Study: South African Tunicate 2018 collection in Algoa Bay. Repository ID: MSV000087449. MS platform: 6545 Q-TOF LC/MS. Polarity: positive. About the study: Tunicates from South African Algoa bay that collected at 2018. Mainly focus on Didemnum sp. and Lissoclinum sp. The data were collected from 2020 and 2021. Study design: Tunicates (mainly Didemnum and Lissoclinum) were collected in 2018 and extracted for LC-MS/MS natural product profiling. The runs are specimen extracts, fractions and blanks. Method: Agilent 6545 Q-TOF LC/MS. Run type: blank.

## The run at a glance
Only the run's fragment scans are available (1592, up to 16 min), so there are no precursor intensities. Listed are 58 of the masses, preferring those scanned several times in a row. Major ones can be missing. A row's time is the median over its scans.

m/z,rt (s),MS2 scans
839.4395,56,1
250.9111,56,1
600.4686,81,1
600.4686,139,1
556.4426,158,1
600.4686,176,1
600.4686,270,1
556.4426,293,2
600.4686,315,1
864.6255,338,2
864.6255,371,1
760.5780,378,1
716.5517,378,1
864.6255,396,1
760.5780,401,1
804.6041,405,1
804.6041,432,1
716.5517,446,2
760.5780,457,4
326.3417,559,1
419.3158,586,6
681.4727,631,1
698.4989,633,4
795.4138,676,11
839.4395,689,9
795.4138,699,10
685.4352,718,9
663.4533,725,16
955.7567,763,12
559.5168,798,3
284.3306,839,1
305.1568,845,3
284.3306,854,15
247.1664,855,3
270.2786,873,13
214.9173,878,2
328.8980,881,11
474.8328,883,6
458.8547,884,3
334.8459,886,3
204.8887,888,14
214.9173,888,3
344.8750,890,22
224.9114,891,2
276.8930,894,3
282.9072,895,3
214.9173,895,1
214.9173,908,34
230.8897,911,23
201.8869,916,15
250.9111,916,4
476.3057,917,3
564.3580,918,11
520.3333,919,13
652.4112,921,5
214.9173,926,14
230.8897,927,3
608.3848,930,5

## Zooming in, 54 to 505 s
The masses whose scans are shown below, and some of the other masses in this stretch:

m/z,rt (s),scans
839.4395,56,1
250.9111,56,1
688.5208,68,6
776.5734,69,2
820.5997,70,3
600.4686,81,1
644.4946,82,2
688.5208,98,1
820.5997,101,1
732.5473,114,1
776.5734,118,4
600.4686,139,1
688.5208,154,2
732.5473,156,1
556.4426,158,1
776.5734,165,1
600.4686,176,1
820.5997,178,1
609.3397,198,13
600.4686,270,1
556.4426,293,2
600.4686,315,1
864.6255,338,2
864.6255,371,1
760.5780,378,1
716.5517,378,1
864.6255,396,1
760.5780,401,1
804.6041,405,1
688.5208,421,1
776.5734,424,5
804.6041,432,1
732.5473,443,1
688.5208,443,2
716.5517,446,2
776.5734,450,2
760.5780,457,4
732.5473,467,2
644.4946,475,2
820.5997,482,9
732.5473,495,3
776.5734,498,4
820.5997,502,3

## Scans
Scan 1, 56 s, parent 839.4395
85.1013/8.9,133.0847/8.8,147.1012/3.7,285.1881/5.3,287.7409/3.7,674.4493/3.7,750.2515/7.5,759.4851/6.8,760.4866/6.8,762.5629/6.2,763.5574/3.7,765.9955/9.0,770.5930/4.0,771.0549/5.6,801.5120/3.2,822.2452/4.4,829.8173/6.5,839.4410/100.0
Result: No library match. Formula: undetermined. Mass differences fit SO3 to 759.4851. By mass alone: 85.1013 C6H13+.

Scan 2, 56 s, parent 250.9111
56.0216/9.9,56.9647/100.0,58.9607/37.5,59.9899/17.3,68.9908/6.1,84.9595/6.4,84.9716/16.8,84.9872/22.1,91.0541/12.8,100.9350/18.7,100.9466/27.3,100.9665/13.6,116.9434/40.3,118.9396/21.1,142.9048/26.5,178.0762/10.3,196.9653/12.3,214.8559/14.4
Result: Likely inorganic or metal-containing ion. (p = 0.65)

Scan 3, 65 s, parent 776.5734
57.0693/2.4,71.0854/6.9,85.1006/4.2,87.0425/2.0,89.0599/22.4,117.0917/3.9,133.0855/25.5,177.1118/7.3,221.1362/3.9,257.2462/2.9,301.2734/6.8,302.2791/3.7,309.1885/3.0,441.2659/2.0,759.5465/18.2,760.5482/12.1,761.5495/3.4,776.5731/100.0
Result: Tentatively CCCCCCCCCCCCOCCOCCOCCOCCOCCOCCOCCOCCOCCOCCOCCOCCOCCO or a related isomer (C38H78O14, [M+NH4]+). (p = 0.51).
Peaks: 776.5731 C38H82NO14+ (precursor); 759.5465 C38H79O14+; 117.0917 C6H13O2+; 89.0599 C4H9O2+; 85.1006 C6H13+; 71.0854 C5H11+; 57.0693 C4H9+
Candidates for C38H78O14 [M+NH4]+, with the chance of each: CCCCCCCCCCCCOCCOCCOCCOCCOCCOCCOCCOCCOCCOCCOCCOCCOCCO (19%); not listed (81%)

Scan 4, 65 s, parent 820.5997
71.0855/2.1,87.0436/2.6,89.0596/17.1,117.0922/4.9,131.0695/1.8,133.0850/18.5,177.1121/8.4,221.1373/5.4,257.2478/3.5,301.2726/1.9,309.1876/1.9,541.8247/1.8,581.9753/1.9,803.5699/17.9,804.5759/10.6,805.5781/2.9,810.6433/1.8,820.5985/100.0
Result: Tentatively CCCCCCCCCCCCOCCOCCOCCOCCOCCOCCOCCOCCOCCOCCOCCOCCOCCOCCO or a related isomer (C40H82O15, [M+NH4]+). (p = 0.51). Likely class: Organooxygen compounds.
Peaks: 820.5985 C40H86NO15+ (precursor); 803.5699 C40H83O15+; 131.0695 C6H11O3+; 89.0596 C4H9O2+; 87.0436 C4H7O2+; 71.0855 C5H11+
Candidates for C40H82O15 [M+NH4]+, with the chance of each: CCCCCCCCCCCCOCCOCCOCCOCCOCCOCCOCCOCCOCCOCCOCCOCCOCCOCCO (13%); not listed (87%)

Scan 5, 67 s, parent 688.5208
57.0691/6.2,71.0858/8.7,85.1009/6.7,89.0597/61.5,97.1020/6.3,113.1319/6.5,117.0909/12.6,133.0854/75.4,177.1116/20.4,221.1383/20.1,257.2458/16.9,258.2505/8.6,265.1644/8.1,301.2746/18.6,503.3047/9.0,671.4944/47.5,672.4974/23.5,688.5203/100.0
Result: Tentatively CCCCCCCCCCCCOCCOCCOCCOCCOCCOCCOCCOCCOCCOCCOCCO or a related isomer (C34H70O12, [M+NH4]+). (p = 0.52).
Peaks: 688.5203 C34H74NO12+ (precursor); 671.4944 C34H71O12+; 503.3047 C22H47O12+; 265.1644 C12H25O6+; 117.0909 C6H13O2+; 113.1319 C8H17+; 97.1020 C7H13+; 89.0597 C4H9O2+; 85.1009 C6H13+; 71.0858 C5H11+; 57.0691 C4H9+
Candidates for C34H70O12 [M+NH4]+, with the chance of each: CCCCCCCCCCCCOCCOCCOCCOCCOCCOCCOCCOCCOCCOCCOCCO (29%); not listed (71%)

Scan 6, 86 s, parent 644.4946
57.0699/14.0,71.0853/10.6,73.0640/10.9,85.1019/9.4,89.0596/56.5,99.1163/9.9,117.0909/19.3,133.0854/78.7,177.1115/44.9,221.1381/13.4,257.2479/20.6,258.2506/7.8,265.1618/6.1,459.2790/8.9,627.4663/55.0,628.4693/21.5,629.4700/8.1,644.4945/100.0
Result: Likely formula C32H66O11 ([M+NH4]+, ion C32H70NO11+). A better scan would help confirm this. (p = 0.85).
Peaks: 644.4945 C32H70NO11+ (precursor); 627.4663 C32H67O11+; 459.2790 C20H43O11+; 117.0909 C6H13O2+; 99.1163 C7H15+; 89.0596 C4H9O2+; 85.1019 C6H13+; 73.0640 C4H9O+; 71.0853 C5H11+; 57.0699 C4H9+
Candidates for C32H66O11 [M+NH4]+, with the chance of each: CCCCCCCCCCCCOCCOCCOCCOCCOCCOCCOCCOCCOCCOCCO (40%); CCCCCCCCCCOCCOCCOCCOCCOCCOCCOCCOCCOCCOCCOCC (6%); CCCCCCCCOCCOCCOCCOCCOCCOCCOCCOCCOCCOCCOCCCC (4%); not listed (50%)

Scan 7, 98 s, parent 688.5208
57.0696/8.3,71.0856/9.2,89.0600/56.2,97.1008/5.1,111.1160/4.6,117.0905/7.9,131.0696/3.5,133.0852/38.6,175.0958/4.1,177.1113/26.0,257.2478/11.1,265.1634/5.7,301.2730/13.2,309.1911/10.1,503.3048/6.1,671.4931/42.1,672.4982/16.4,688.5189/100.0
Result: Tentatively CCCCCCCCCCCCOCCOCCOCCOCCOCCOCCOCCOCCOCCOCCOCCO or a related isomer (C34H70O12, [M+NH4]+). (p = 0.52).
Peaks: 688.5189 C34H74NO12+ (precursor); 671.4931 C34H71O12+; 503.3048 C22H47O12+; 309.1911 C14H29O7+; 265.1634 C12H25O6+; 175.0958 C8H15O4+; 131.0696 C6H11O3+; 117.0905 C6H13O2+; 111.1160 C8H15+; 97.1008 C7H13+; 89.0600 C4H9O2+; 71.0856 C5H11+; 57.0696 C4H9+
Candidates for C34H70O12 [M+NH4]+, with the chance of each: CCCCCCCCCCCCOCCOCCOCCOCCOCCOCCOCCOCCOCCOCCOCCO (29%); not listed (71%)

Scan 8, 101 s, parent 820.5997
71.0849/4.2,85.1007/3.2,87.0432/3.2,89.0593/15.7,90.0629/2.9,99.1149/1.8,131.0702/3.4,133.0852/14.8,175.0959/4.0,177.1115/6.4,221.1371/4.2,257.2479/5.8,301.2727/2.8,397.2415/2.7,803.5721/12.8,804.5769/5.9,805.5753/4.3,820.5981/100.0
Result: Tentatively CCCCCCCCCCCCOCCOCCOCCOCCOCCOCCOCCOCCOCCOCCOCCOCCOCCOCCO or a related isomer (C40H82O15, [M+NH4]+). (p = 0.51). Likely class: Organooxygen compounds.
Peaks: 820.5981 C40H86NO15+ (precursor); 803.5721 C40H83O15+; 397.2415 C18H37O9+; 175.0959 C8H15O4+; 131.0702 C6H11O3+; 89.0593 C4H9O2+; 87.0432 C4H7O2+; 85.1007 C6H13+; 71.0849 C5H11+
Candidates for C40H82O15 [M+NH4]+, with the chance of each: CCCCCCCCCCCCOCCOCCOCCOCCOCCOCCOCCOCCOCCOCCOCCOCCOCCOCCO (13%); not listed (87%)

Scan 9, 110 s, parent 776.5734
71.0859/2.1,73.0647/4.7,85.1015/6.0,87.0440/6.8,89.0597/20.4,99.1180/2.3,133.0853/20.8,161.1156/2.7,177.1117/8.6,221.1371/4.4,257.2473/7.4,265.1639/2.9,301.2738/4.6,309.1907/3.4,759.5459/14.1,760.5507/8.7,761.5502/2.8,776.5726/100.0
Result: Tentatively CCCCCCCCCCCCOCCOCCOCCOCCOCCOCCOCCOCCOCCOCCOCCOCCOCCO or a related isomer (C38H78O14, [M+NH4]+). (p = 0.52).
Peaks: 776.5726 C38H82NO14+ (precursor); 759.5459 C38H79O14+; 309.1907 C14H29O7+; 265.1639 C12H25O6+; 89.0597 C4H9O2+; 87.0440 C4H7O2+; 85.1015 C6H13+; 73.0647 C4H9O+; 71.0859 C5H11+
Candidates for C38H78O14 [M+NH4]+, with the chance of each: CCCCCCCCCCCCOCCOCCOCCOCCOCCOCCOCCOCCOCCOCCOCCOCCOCCO (20%); not listed (80%)

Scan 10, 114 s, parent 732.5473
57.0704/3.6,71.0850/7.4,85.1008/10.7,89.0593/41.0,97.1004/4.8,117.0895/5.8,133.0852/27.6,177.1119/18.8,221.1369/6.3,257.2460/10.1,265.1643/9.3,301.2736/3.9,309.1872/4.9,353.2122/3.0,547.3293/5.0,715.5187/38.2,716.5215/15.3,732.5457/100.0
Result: Tentatively CCCCCCCCCCCCOCCOCCOCCOCCOCCOCCOCCOCCOCCOCCOCCOCCO or a related isomer (C36H74O13, [M+NH4]+). (p = 0.52).
Peaks: 732.5457 C36H78NO13+ (precursor); 715.5187 C36H75O13+; 547.3293 C24H51O13+; 353.2122 C23H29O3+; 265.1643 C12H25O6+; 97.1004 C7H13+; 89.0593 C4H9O2+; 85.1008 C6H13+; 71.0850 C5H11+; 57.0704 C4H9+
Candidates for C36H74O13 [M+NH4]+, with the chance of each: CCCCCCCCCCCCOCCOCCOCCOCCOCCOCCOCCOCCOCCOCCOCCOCCO (24%); not listed (76%)

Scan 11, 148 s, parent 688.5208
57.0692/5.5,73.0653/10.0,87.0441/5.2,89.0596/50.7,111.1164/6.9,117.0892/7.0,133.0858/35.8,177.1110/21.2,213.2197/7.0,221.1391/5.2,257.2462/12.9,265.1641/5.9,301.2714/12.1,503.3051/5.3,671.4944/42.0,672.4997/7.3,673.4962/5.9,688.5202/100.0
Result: Tentatively CCCCCCCCCCCCOCCOCCOCCOCCOCCOCCOCCOCCOCCOCCOCCO or a related isomer (C34H70O12, [M+NH4]+). (p = 0.51).
Peaks: 688.5202 C34H74NO12+ (precursor); 671.4944 C34H71O12+; 503.3051 C22H47O12+; 265.1641 C12H25O6+; 111.1164 C8H15+; 89.0596 C4H9O2+; 87.0441 C4H7O2+; 73.0653 C4H9O+; 57.0692 C4H9+
Candidates for C34H70O12 [M+NH4]+, with the chance of each: CCCCCCCCCCCCOCCOCCOCCOCCOCCOCCOCCOCCOCCOCCOCCO (28%); not listed (72%)

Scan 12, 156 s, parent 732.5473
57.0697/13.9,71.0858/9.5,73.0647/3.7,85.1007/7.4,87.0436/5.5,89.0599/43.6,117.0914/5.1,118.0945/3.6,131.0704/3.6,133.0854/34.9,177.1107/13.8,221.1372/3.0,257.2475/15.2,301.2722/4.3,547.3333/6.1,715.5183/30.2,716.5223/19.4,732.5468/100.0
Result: Tentatively CCCCCCCCCCCCOCCOCCOCCOCCOCCOCCOCCOCCOCCOCCOCCOCCO or a related isomer (C36H74O13, [M+NH4]+). (p = 0.52).
Peaks: 732.5468 C36H78NO13+ (precursor); 715.5183 C36H75O13+; 547.3333 C24H51O13+; 131.0704 C6H11O3+; 117.0914 C6H13O2+; 89.0599 C4H9O2+; 87.0436 C4H7O2+; 85.1007 C6H13+; 73.0647 C4H9O+; 71.0858 C5H11+; 57.0697 C4H9+
Candidates for C36H74O13 [M+NH4]+, with the chance of each: CCCCCCCCCCCCOCCOCCOCCOCCOCCOCCOCCOCCOCCOCCOCCOCCO (24%); not listed (76%)

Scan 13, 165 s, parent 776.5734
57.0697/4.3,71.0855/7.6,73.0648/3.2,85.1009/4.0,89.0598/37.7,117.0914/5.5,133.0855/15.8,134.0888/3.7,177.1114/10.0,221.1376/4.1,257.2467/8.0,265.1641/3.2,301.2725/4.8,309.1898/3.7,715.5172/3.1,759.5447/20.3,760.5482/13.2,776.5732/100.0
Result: Tentatively CCCCCCCCCCCCOCCOCCOCCOCCOCCOCCOCCOCCOCCOCCOCCOCCOCCO or a related isomer (C38H78O14, [M+NH4]+). (p = 0.51). Likely class: Organooxygen compounds.
Peaks: 776.5732 C38H82NO14+ (precursor); 759.5447 C38H79O14+; 715.5172 C36H75O13+; 309.1898 C14H29O7+; 265.1641 C12H25O6+; 117.0914 C6H13O2+; 89.0598 C4H9O2+; 85.1009 C6H13+; 73.0648 C4H9O+; 71.0855 C5H11+; 57.0697 C4H9+
Candidates for C38H78O14 [M+NH4]+, with the chance of each: CCCCCCCCCCCCOCCOCCOCCOCCOCCOCCOCCOCCOCCOCCOCCOCCOCCO (19%); not listed (81%)

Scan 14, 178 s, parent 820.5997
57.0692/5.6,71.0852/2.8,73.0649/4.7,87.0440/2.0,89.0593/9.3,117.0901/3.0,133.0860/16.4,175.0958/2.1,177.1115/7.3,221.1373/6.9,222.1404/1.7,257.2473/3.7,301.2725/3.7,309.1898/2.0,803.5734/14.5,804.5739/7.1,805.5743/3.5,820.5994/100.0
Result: Tentatively CCCCCCCCCCCCOCCOCCOCCOCCOCCOCCOCCOCCOCCOCCOCCOCCOCCOCCO or a related isomer (C40H82O15, [M+NH4]+). (p = 0.51).
Peaks: 820.5994 C40H86NO15+ (precursor); 803.5734 C40H83O15+; 309.1898 C14H29O7+; 175.0958 C8H15O4+; 117.0901 C6H13O2+; 89.0593 C4H9O2+; 87.0440 C4H7O2+; 73.0649 C4H9O+; 71.0852 C5H11+; 57.0692 C4H9+
Candidates for C40H82O15 [M+NH4]+, with the chance of each: CCCCCCCCCCCCOCCOCCOCCOCCOCCOCCOCCOCCOCCOCCOCCOCCOCCOCCO (13%); not listed (87%)

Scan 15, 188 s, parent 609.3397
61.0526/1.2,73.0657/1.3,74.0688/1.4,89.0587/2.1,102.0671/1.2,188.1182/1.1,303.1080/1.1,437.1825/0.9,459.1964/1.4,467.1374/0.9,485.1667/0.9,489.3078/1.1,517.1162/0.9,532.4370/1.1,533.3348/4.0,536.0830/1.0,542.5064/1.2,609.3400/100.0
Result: The ion is C34H50NaO8+. Another ion of the same compound would help confirm this.

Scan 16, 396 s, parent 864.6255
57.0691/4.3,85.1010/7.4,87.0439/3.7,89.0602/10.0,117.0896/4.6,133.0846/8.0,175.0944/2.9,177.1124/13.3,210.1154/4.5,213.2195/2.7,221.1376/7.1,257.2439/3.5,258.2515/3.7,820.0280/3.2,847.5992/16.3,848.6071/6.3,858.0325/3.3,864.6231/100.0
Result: Likely CCCCCCCCCCCCOCCOCCOCCOCCOCCOCCOCCOCCOCCOCCOCCOCCOCCOCCOCCO or a close isomer (C42H86O16, [M+NH4]+). (p = 0.73).
Peaks: 864.6231 C42H90NO16+ (precursor); 847.5992 C42H87O16+; 89.0602 C4H9O2+; 87.0439 C4H7O2+; 85.1010 C6H13+; 57.0691 C4H9+

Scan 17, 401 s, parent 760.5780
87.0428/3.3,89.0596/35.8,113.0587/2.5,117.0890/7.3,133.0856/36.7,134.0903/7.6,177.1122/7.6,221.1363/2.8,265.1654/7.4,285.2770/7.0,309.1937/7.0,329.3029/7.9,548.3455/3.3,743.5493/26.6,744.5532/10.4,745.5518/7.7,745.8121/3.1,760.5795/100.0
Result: Likely formula C38H78O13 ([M+NH4]+, ion C38H82NO13+). (p = 0.89).
Peaks: 760.5795 C38H82NO13+ (precursor); 743.5493 C38H79O13+; 309.1937 C17H27NO4+•; 285.2770 C18H37O2+; 265.1654 C12H25O6+; 113.0587 C6H9O2+; 89.0596 C4H9O2+
Candidates for C38H78O13 [M+NH4]+, with the chance of each: CCCCCCCCCCCCCCOCCOCCOCCOCCOCCOCCOCCOCCOCCOCCOCCOCCO (29%); not listed (71%)

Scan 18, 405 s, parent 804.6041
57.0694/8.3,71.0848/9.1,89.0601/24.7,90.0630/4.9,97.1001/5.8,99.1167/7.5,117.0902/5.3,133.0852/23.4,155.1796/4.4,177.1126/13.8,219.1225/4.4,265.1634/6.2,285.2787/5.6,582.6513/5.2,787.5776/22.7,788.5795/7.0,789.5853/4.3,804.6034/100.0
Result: Tentatively CCCCCCCCCCCCCCOCCOCCOCCOCCOCCOCCOCCOCCOCCOCCOCCOCCOCCO or a related isomer (C40H82O14, [M+NH4]+). (p = 0.54).
Peaks: 804.6034 C40H86NO14+ (precursor); 787.5776 C40H83O14+; 285.2787 C18H37O2+; 265.1634 C12H25O6+; 219.1225 C10H19O5+; 155.1796 C11H23+; 117.0902 C6H13O2+; 99.1167 C7H15+; 89.0601 C4H9O2+; 71.0848 C5H11+; 57.0694 C4H9+

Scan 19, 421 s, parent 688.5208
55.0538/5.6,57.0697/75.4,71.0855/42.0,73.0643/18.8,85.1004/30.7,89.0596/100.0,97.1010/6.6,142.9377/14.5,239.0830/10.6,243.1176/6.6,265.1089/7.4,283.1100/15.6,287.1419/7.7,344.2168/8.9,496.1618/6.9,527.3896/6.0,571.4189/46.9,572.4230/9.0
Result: Tentatively CCCCCCCCCCCCOCCOCCOCCOCCOCCOCCOCCOCCOCCOCCOCCO or a related isomer (C34H70O12, [M+NH4]+). (p = 0.52).
Peaks: 571.4189 C32H59O8+; 243.1176 C19H15+; 97.1010 C7H13+; 89.0596 C4H9O2+; 85.1004 C6H13+; 73.0643 C4H9O+; 71.0855 C5H11+; 57.0697 C4H9+; 55.0538 C4H7+
Candidates for C34H70O12 [M+NH4]+, with the chance of each: CCCCCCCCCCCCOCCOCCOCCOCCOCCOCCOCCOCCOCCOCCOCCO (24%); not listed (76%)

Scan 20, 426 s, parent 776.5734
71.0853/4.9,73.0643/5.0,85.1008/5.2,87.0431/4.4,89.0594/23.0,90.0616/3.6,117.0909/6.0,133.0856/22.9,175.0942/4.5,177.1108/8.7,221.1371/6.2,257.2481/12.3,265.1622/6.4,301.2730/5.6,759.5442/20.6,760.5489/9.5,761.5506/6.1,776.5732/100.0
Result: Tentatively CCCCCCCCCCCCOCCOCCOCCOCCOCCOCCOCCOCCOCCOCCOCCOCCOCCO or a related isomer (C38H78O14, [M+NH4]+). (p = 0.51). Likely class: Organooxygen compounds.
Peaks: 776.5732 C38H82NO14+ (precursor); 759.5442 C38H79O14+; 117.0909 C6H13O2+; 89.0594 C4H9O2+; 87.0431 C4H7O2+; 85.1008 C6H13+; 73.0643 C4H9O+; 71.0853 C5H11+
Candidates for C38H78O14 [M+NH4]+, with the chance of each: CCCCCCCCCCCCOCCOCCOCCOCCOCCOCCOCCOCCOCCOCCOCCOCCOCCO (24%); not listed (76%)

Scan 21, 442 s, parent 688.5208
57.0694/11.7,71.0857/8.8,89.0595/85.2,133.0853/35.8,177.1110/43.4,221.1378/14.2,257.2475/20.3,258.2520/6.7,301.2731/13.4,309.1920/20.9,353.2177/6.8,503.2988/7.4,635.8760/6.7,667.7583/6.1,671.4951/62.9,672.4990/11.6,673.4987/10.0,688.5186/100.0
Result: Tentatively CCCCCCCCCCCCOCCOCCOCCOCCOCCOCCOCCOCCOCCOCCOCCO or a related isomer (C34H70O12, [M+NH4]+). (p = 0.51).
Peaks: 688.5186 C34H74NO12+ (precursor); 671.4951 C34H71O12+; 353.2177 C16H33O8+; 309.1920 C14H29O7+; 89.0595 C4H9O2+; 71.0857 C5H11+; 57.0694 C4H9+
Candidates for C34H70O12 [M+NH4]+, with the chance of each: CCCCCCCCCCCCOCCOCCOCCOCCOCCOCCOCCOCCOCCOCCOCCO (28%); not listed (72%)

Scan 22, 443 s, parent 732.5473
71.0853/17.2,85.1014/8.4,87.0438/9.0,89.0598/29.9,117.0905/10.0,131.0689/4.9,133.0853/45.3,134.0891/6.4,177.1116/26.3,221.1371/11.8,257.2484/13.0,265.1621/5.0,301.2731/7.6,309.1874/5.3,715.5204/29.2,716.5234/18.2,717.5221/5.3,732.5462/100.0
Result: Tentatively CCCCCCCCCCCCOCCOCCOCCOCCOCCOCCOCCOCCOCCOCCOCCOCCO or a related isomer (C36H74O13, [M+NH4]+). (p = 0.52).
Peaks: 732.5462 C36H78NO13+ (precursor); 715.5204 C36H75O13+; 117.0905 C6H13O2+; 89.0598 C4H9O2+; 87.0438 C4H7O2+; 85.1014 C6H13+; 71.0853 C5H11+
Candidates for C36H74O13 [M+NH4]+, with the chance of each: CCCCCCCCCCCCOCCOCCOCCOCCOCCOCCOCCOCCOCCOCCOCCOCCO (24%); not listed (76%)

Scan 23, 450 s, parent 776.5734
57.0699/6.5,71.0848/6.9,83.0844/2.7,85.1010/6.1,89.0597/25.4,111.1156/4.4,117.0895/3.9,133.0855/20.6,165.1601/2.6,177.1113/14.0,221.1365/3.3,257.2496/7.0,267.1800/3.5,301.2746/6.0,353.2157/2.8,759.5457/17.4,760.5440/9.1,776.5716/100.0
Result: Tentative composition C38H82NO14+. (p = 0.88).
Peaks: 776.5716 C38H82NO14+ (precursor); 760.5440 C37H78NO14+; 759.5457 C38H79O14+; 353.2157 C16H33O8+; 267.1800 C12H27O6+; 89.0597 C4H9O2+; 85.1010 C6H13+; 71.0848 C5H11+; 57.0699 C4H9+

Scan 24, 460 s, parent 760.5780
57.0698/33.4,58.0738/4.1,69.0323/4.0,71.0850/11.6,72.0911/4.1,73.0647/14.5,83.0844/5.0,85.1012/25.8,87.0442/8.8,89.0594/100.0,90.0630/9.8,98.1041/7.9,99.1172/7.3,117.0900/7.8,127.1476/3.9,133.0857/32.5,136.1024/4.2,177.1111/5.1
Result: Tentatively CCCCCCCCCCCCCCOCCOCCOCCOCCOCCOCCOCCOCCOCCOCCOCCOCCO or a related isomer (C38H78O13, [M+NH4]+). (p = 0.52). Likely class: Organooxygen compounds.
Peaks: 117.0900 C6H13O2+; 99.1172 C7H15+; 89.0594 C4H9O2+; 87.0442 C4H7O2+; 85.1012 C6H13+; 73.0647 C4H9O+; 71.0850 C5H11+; 57.0698 C4H9+
Candidates for C38H78O13 [M+NH4]+, with the chance of each: CCCCCCCCCCCCCCOCCOCCOCCOCCOCCOCCOCCOCCOCCOCCOCCOCCO (32%); not listed (68%)

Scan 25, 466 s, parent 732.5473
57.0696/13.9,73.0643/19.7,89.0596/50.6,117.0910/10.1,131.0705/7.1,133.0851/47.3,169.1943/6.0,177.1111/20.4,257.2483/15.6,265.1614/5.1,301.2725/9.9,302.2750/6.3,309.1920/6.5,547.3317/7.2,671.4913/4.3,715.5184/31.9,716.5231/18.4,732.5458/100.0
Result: Tentatively CCCCCCCCCCCCOCCOCCOCCOCCOCCOCCOCCOCCOCCOCCOCCOCCO or a related isomer (C36H74O13, [M+NH4]+). (p = 0.51). Likely class: Organooxygen compounds.
Peaks: 732.5458 C36H78NO13+ (precursor); 715.5184 C36H75O13+; 671.4913 C34H71O12+; 547.3317 C24H51O13+; 309.1920 C14H29O7+; 169.1943 C12H25+; 131.0705 C6H11O3+; 117.0910 C6H13O2+; 89.0596 C4H9O2+; 73.0643 C4H9O+; 57.0696 C4H9+
Candidates for C36H74O13 [M+NH4]+, with the chance of each: CCCCCCCCCCCCOCCOCCOCCOCCOCCOCCOCCOCCOCCOCCOCCOCCO (24%); not listed (76%)

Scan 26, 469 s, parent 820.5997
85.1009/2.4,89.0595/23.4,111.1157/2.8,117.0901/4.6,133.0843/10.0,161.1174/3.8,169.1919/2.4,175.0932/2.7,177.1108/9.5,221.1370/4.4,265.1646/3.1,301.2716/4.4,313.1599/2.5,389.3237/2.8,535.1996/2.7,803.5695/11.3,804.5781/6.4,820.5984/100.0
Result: Likely formula C40H82O15 ([M+NH4]+, ion C40H86NO15+). A better scan would help confirm this. (p = 0.82).
Peaks: 820.5984 C40H86NO15+ (precursor); 803.5695 C40H83O15+; 313.1599 C23H21O+; 265.1646 C12H25O6+; 161.1174 C8H17O3+; 117.0901 C6H13O2+; 89.0595 C4H9O2+; 85.1009 C6H13+

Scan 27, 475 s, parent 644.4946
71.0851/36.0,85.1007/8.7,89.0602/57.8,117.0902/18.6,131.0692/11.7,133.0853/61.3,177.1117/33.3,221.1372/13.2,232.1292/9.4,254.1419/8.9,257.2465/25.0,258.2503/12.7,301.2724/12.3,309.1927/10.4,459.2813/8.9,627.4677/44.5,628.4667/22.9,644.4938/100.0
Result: Tentatively CCCCCCCCCCCCOCCOCCOCCOCCOCCOCCOCCOCCOCCOCCO or a related isomer (C32H66O11, [M+NH4]+). A better scan would help confirm this. (p = 0.62).
Peaks: 644.4938 C32H70NO11+ (precursor); 627.4677 C32H67O11+; 459.2813 C20H43O11+; 309.1927 C17H27NO4+•; 117.0902 C6H13O2+; 89.0602 C4H9O2+; 85.1007 C6H13+; 71.0851 C5H11+

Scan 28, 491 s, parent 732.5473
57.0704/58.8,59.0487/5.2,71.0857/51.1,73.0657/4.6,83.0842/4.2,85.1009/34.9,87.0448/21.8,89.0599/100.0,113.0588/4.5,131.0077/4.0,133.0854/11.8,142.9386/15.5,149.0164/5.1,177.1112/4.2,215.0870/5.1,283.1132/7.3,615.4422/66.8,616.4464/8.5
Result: Tentatively CCCCCCCCCCCCOCCOCCOCCOCCOCCOCCOCCOCCOCCOCCOCCOCCO or a related isomer (C36H74O13, [M+NH4]+). (p = 0.52).
Peaks: 113.0588 C6H9O2+; 89.0599 C4H9O2+; 87.0448 C4H7O2+; 85.1009 C6H13+; 73.0657 C4H9O+; 71.0857 C5H11+; 59.0487 C3H7O+; 57.0704 C4H9+
Candidates for C36H74O13 [M+NH4]+, with the chance of each: CCCCCCCCCCCCOCCOCCOCCOCCOCCOCCOCCOCCOCCOCCOCCOCCO (21%); not listed (79%)

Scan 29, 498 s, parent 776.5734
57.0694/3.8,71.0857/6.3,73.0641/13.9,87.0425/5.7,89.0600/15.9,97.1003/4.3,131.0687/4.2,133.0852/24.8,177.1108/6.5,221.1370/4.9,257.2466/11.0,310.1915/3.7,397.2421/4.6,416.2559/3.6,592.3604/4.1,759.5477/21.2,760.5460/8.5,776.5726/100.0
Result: Likely CCCCCCCCCCCCOCCOCCOCCOCCOCCOCCOCCOCCOCCOCCOCCOCCOCCO or a close isomer (C38H78O14, [M+NH4]+). (p = 0.71).
Peaks: 776.5726 C38H82NO14+ (precursor); 759.5477 C38H79O14+; 397.2421 C18H37O9+; 310.1915 C21H26O2+•; 97.1003 C7H13+; 89.0600 C4H9O2+; 73.0641 C4H9O+; 71.0857 C5H11+; 57.0694 C4H9+

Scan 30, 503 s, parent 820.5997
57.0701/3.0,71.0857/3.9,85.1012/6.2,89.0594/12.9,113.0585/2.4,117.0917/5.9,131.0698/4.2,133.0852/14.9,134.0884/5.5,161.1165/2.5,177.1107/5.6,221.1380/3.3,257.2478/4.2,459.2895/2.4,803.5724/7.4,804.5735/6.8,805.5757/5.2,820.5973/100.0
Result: Tentatively CCCCCCCCCCCCOCCOCCOCCOCCOCCOCCOCCOCCOCCOCCOCCOCCOCCOCCO or a related isomer (C40H82O15, [M+NH4]+). (p = 0.51). Likely class: Organooxygen compounds.
Peaks: 820.5973 C40H86NO15+ (precursor); 803.5724 C40H83O15+; 161.1165 C8H17O3+; 131.0698 C6H11O3+; 117.0917 C6H13O2+; 89.0594 C4H9O2+; 85.1012 C6H13+; 71.0857 C5H11+; 57.0701 C4H9+
Candidates for C40H82O15 [M+NH4]+, with the chance of each: CCCCCCCCCCCCOCCOCCOCCOCCOCCOCCOCCOCCOCCOCCOCCOCCOCCOCCO (13%); not listed (87%)

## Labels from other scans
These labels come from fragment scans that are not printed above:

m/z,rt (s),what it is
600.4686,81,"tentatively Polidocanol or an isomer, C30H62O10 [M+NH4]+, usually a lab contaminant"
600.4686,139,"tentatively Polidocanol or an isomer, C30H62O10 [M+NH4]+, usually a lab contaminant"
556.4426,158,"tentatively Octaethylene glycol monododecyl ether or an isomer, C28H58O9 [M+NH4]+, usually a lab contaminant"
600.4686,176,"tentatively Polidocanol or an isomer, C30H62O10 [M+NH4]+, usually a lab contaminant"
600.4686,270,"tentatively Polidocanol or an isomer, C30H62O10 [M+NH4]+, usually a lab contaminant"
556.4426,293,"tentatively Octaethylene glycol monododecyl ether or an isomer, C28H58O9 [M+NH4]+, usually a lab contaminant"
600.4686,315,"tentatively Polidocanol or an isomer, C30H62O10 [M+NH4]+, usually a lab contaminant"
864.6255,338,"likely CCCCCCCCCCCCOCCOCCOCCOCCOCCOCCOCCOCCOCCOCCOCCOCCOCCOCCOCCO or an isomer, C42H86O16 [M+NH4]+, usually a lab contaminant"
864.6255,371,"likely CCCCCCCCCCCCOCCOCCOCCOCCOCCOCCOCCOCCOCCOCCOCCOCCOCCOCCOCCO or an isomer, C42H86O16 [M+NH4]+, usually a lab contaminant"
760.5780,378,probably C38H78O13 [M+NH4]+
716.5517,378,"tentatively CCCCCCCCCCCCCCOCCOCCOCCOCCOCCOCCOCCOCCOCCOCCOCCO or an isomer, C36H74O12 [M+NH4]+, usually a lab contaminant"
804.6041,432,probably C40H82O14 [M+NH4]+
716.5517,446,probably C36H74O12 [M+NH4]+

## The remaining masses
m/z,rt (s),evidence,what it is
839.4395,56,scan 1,unassigned
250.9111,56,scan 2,probably an inorganic or metal-containing ion
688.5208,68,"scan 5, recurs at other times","tentatively CCCCCCCCCCCCOCCOCCOCCOCCOCCOCCOCCOCCOCCOCCOCCO or an isomer, C34H70O12 [M+NH4]+, usually a lab contaminant (perhaps background, or a peak's tail)"
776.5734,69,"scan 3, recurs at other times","tentatively CCCCCCCCCCCCOCCOCCOCCOCCOCCOCCOCCOCCOCCOCCOCCOCCOCCO or an isomer, C38H78O14 [M+NH4]+, usually a lab contaminant (perhaps background, or a peak's tail)"
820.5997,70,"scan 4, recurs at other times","tentatively CCCCCCCCCCCCOCCOCCOCCOCCOCCOCCOCCOCCOCCOCCOCCOCCOCCOCCO or an isomer, C40H82O15 [M+NH4]+, usually a lab contaminant (perhaps background, or a peak's tail)"
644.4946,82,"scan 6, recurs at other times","probably C32H66O11 [M+NH4]+ (perhaps background, or a peak's tail)"
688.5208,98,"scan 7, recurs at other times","tentatively CCCCCCCCCCCCOCCOCCOCCOCCOCCOCCOCCOCCOCCOCCOCCO or an isomer, C34H70O12 [M+NH4]+, usually a lab contaminant (perhaps background, or a peak's tail)"
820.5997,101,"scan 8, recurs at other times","tentatively CCCCCCCCCCCCOCCOCCOCCOCCOCCOCCOCCOCCOCCOCCOCCOCCOCCOCCO or an isomer, C40H82O15 [M+NH4]+, usually a lab contaminant (perhaps background, or a peak's tail)"
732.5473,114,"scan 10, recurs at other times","tentatively CCCCCCCCCCCCOCCOCCOCCOCCOCCOCCOCCOCCOCCOCCOCCOCCO or an isomer, C36H74O13 [M+NH4]+, usually a lab contaminant (perhaps background, or a peak's tail)"
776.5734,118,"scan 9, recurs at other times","tentatively CCCCCCCCCCCCOCCOCCOCCOCCOCCOCCOCCOCCOCCOCCOCCOCCOCCO or an isomer, C38H78O14 [M+NH4]+, usually a lab contaminant (perhaps background, or a peak's tail)"
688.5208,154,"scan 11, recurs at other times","tentatively CCCCCCCCCCCCOCCOCCOCCOCCOCCOCCOCCOCCOCCOCCOCCO or an isomer, C34H70O12 [M+NH4]+, usually a lab contaminant (perhaps background, or a peak's tail)"
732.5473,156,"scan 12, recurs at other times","tentatively CCCCCCCCCCCCOCCOCCOCCOCCOCCOCCOCCOCCOCCOCCOCCOCCO or an isomer, C36H74O13 [M+NH4]+, usually a lab contaminant (perhaps background, or a peak's tail)"
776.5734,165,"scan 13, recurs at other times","tentatively CCCCCCCCCCCCOCCOCCOCCOCCOCCOCCOCCOCCOCCOCCOCCOCCOCCO or an isomer, C38H78O14 [M+NH4]+, usually a lab contaminant (perhaps background, or a peak's tail)"
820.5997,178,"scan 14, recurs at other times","tentatively CCCCCCCCCCCCOCCOCCOCCOCCOCCOCCOCCOCCOCCOCCOCCOCCOCCOCCO or an isomer, C40H82O15 [M+NH4]+, usually a lab contaminant (perhaps background, or a peak's tail)"
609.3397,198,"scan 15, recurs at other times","probably C34H50NaO8+ (perhaps background, or a peak's tail)"
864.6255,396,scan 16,"likely CCCCCCCCCCCCOCCOCCOCCOCCOCCOCCOCCOCCOCCOCCOCCOCCOCCOCCOCCO or an isomer, C42H86O16 [M+NH4]+, usually a lab contaminant"
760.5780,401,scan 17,probably C38H78O13 [M+NH4]+
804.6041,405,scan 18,"tentatively CCCCCCCCCCCCCCOCCOCCOCCOCCOCCOCCOCCOCCOCCOCCOCCOCCOCCO or an isomer, C40H82O14 [M+NH4]+, usually a lab contaminant"
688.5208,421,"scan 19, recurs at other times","tentatively CCCCCCCCCCCCOCCOCCOCCOCCOCCOCCOCCOCCOCCOCCOCCO or an isomer, C34H70O12 [M+NH4]+, usually a lab contaminant (perhaps background, or a peak's tail)"
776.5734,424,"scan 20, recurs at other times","tentatively CCCCCCCCCCCCOCCOCCOCCOCCOCCOCCOCCOCCOCCOCCOCCOCCOCCO or an isomer, C38H78O14 [M+NH4]+, usually a lab contaminant (perhaps background, or a peak's tail)"
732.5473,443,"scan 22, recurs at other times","tentatively CCCCCCCCCCCCOCCOCCOCCOCCOCCOCCOCCOCCOCCOCCOCCOCCO or an isomer, C36H74O13 [M+NH4]+, usually a lab contaminant (perhaps background, or a peak's tail)"
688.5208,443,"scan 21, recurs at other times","tentatively CCCCCCCCCCCCOCCOCCOCCOCCOCCOCCOCCOCCOCCOCCOCCO or an isomer, C34H70O12 [M+NH4]+, usually a lab contaminant (perhaps background, or a peak's tail)"
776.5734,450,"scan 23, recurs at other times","tentatively C38H82NO14+ (perhaps background, or a peak's tail)"
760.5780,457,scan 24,"tentatively CCCCCCCCCCCCCCOCCOCCOCCOCCOCCOCCOCCOCCOCCOCCOCCOCCO or an isomer, C38H78O13 [M+NH4]+, usually a lab contaminant"
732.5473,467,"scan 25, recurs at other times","tentatively CCCCCCCCCCCCOCCOCCOCCOCCOCCOCCOCCOCCOCCOCCOCCOCCO or an isomer, C36H74O13 [M+NH4]+, usually a lab contaminant (perhaps background, or a peak's tail)"
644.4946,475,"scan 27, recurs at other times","tentatively CCCCCCCCCCCCOCCOCCOCCOCCOCCOCCOCCOCCOCCOCCO or an isomer, C32H66O11 [M+NH4]+, usually a lab contaminant (perhaps background, or a peak's tail)"
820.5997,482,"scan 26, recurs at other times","probably C40H82O15 [M+NH4]+ (perhaps background, or a peak's tail)"
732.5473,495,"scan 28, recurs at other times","tentatively CCCCCCCCCCCCOCCOCCOCCOCCOCCOCCOCCOCCOCCOCCOCCOCCO or an isomer, C36H74O13 [M+NH4]+, usually a lab contaminant (perhaps background, or a peak's tail)"
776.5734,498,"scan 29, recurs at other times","likely CCCCCCCCCCCCOCCOCCOCCOCCOCCOCCOCCOCCOCCOCCOCCOCCOCCO or an isomer, C38H78O14 [M+NH4]+, usually a lab contaminant (perhaps background, or a peak's tail)"
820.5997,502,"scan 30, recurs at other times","tentatively CCCCCCCCCCCCOCCOCCOCCOCCOCCOCCOCCOCCOCCOCCOCCOCCOCCOCCO or an isomer, C40H82O15 [M+NH4]+, usually a lab contaminant (perhaps background, or a peak's tail)"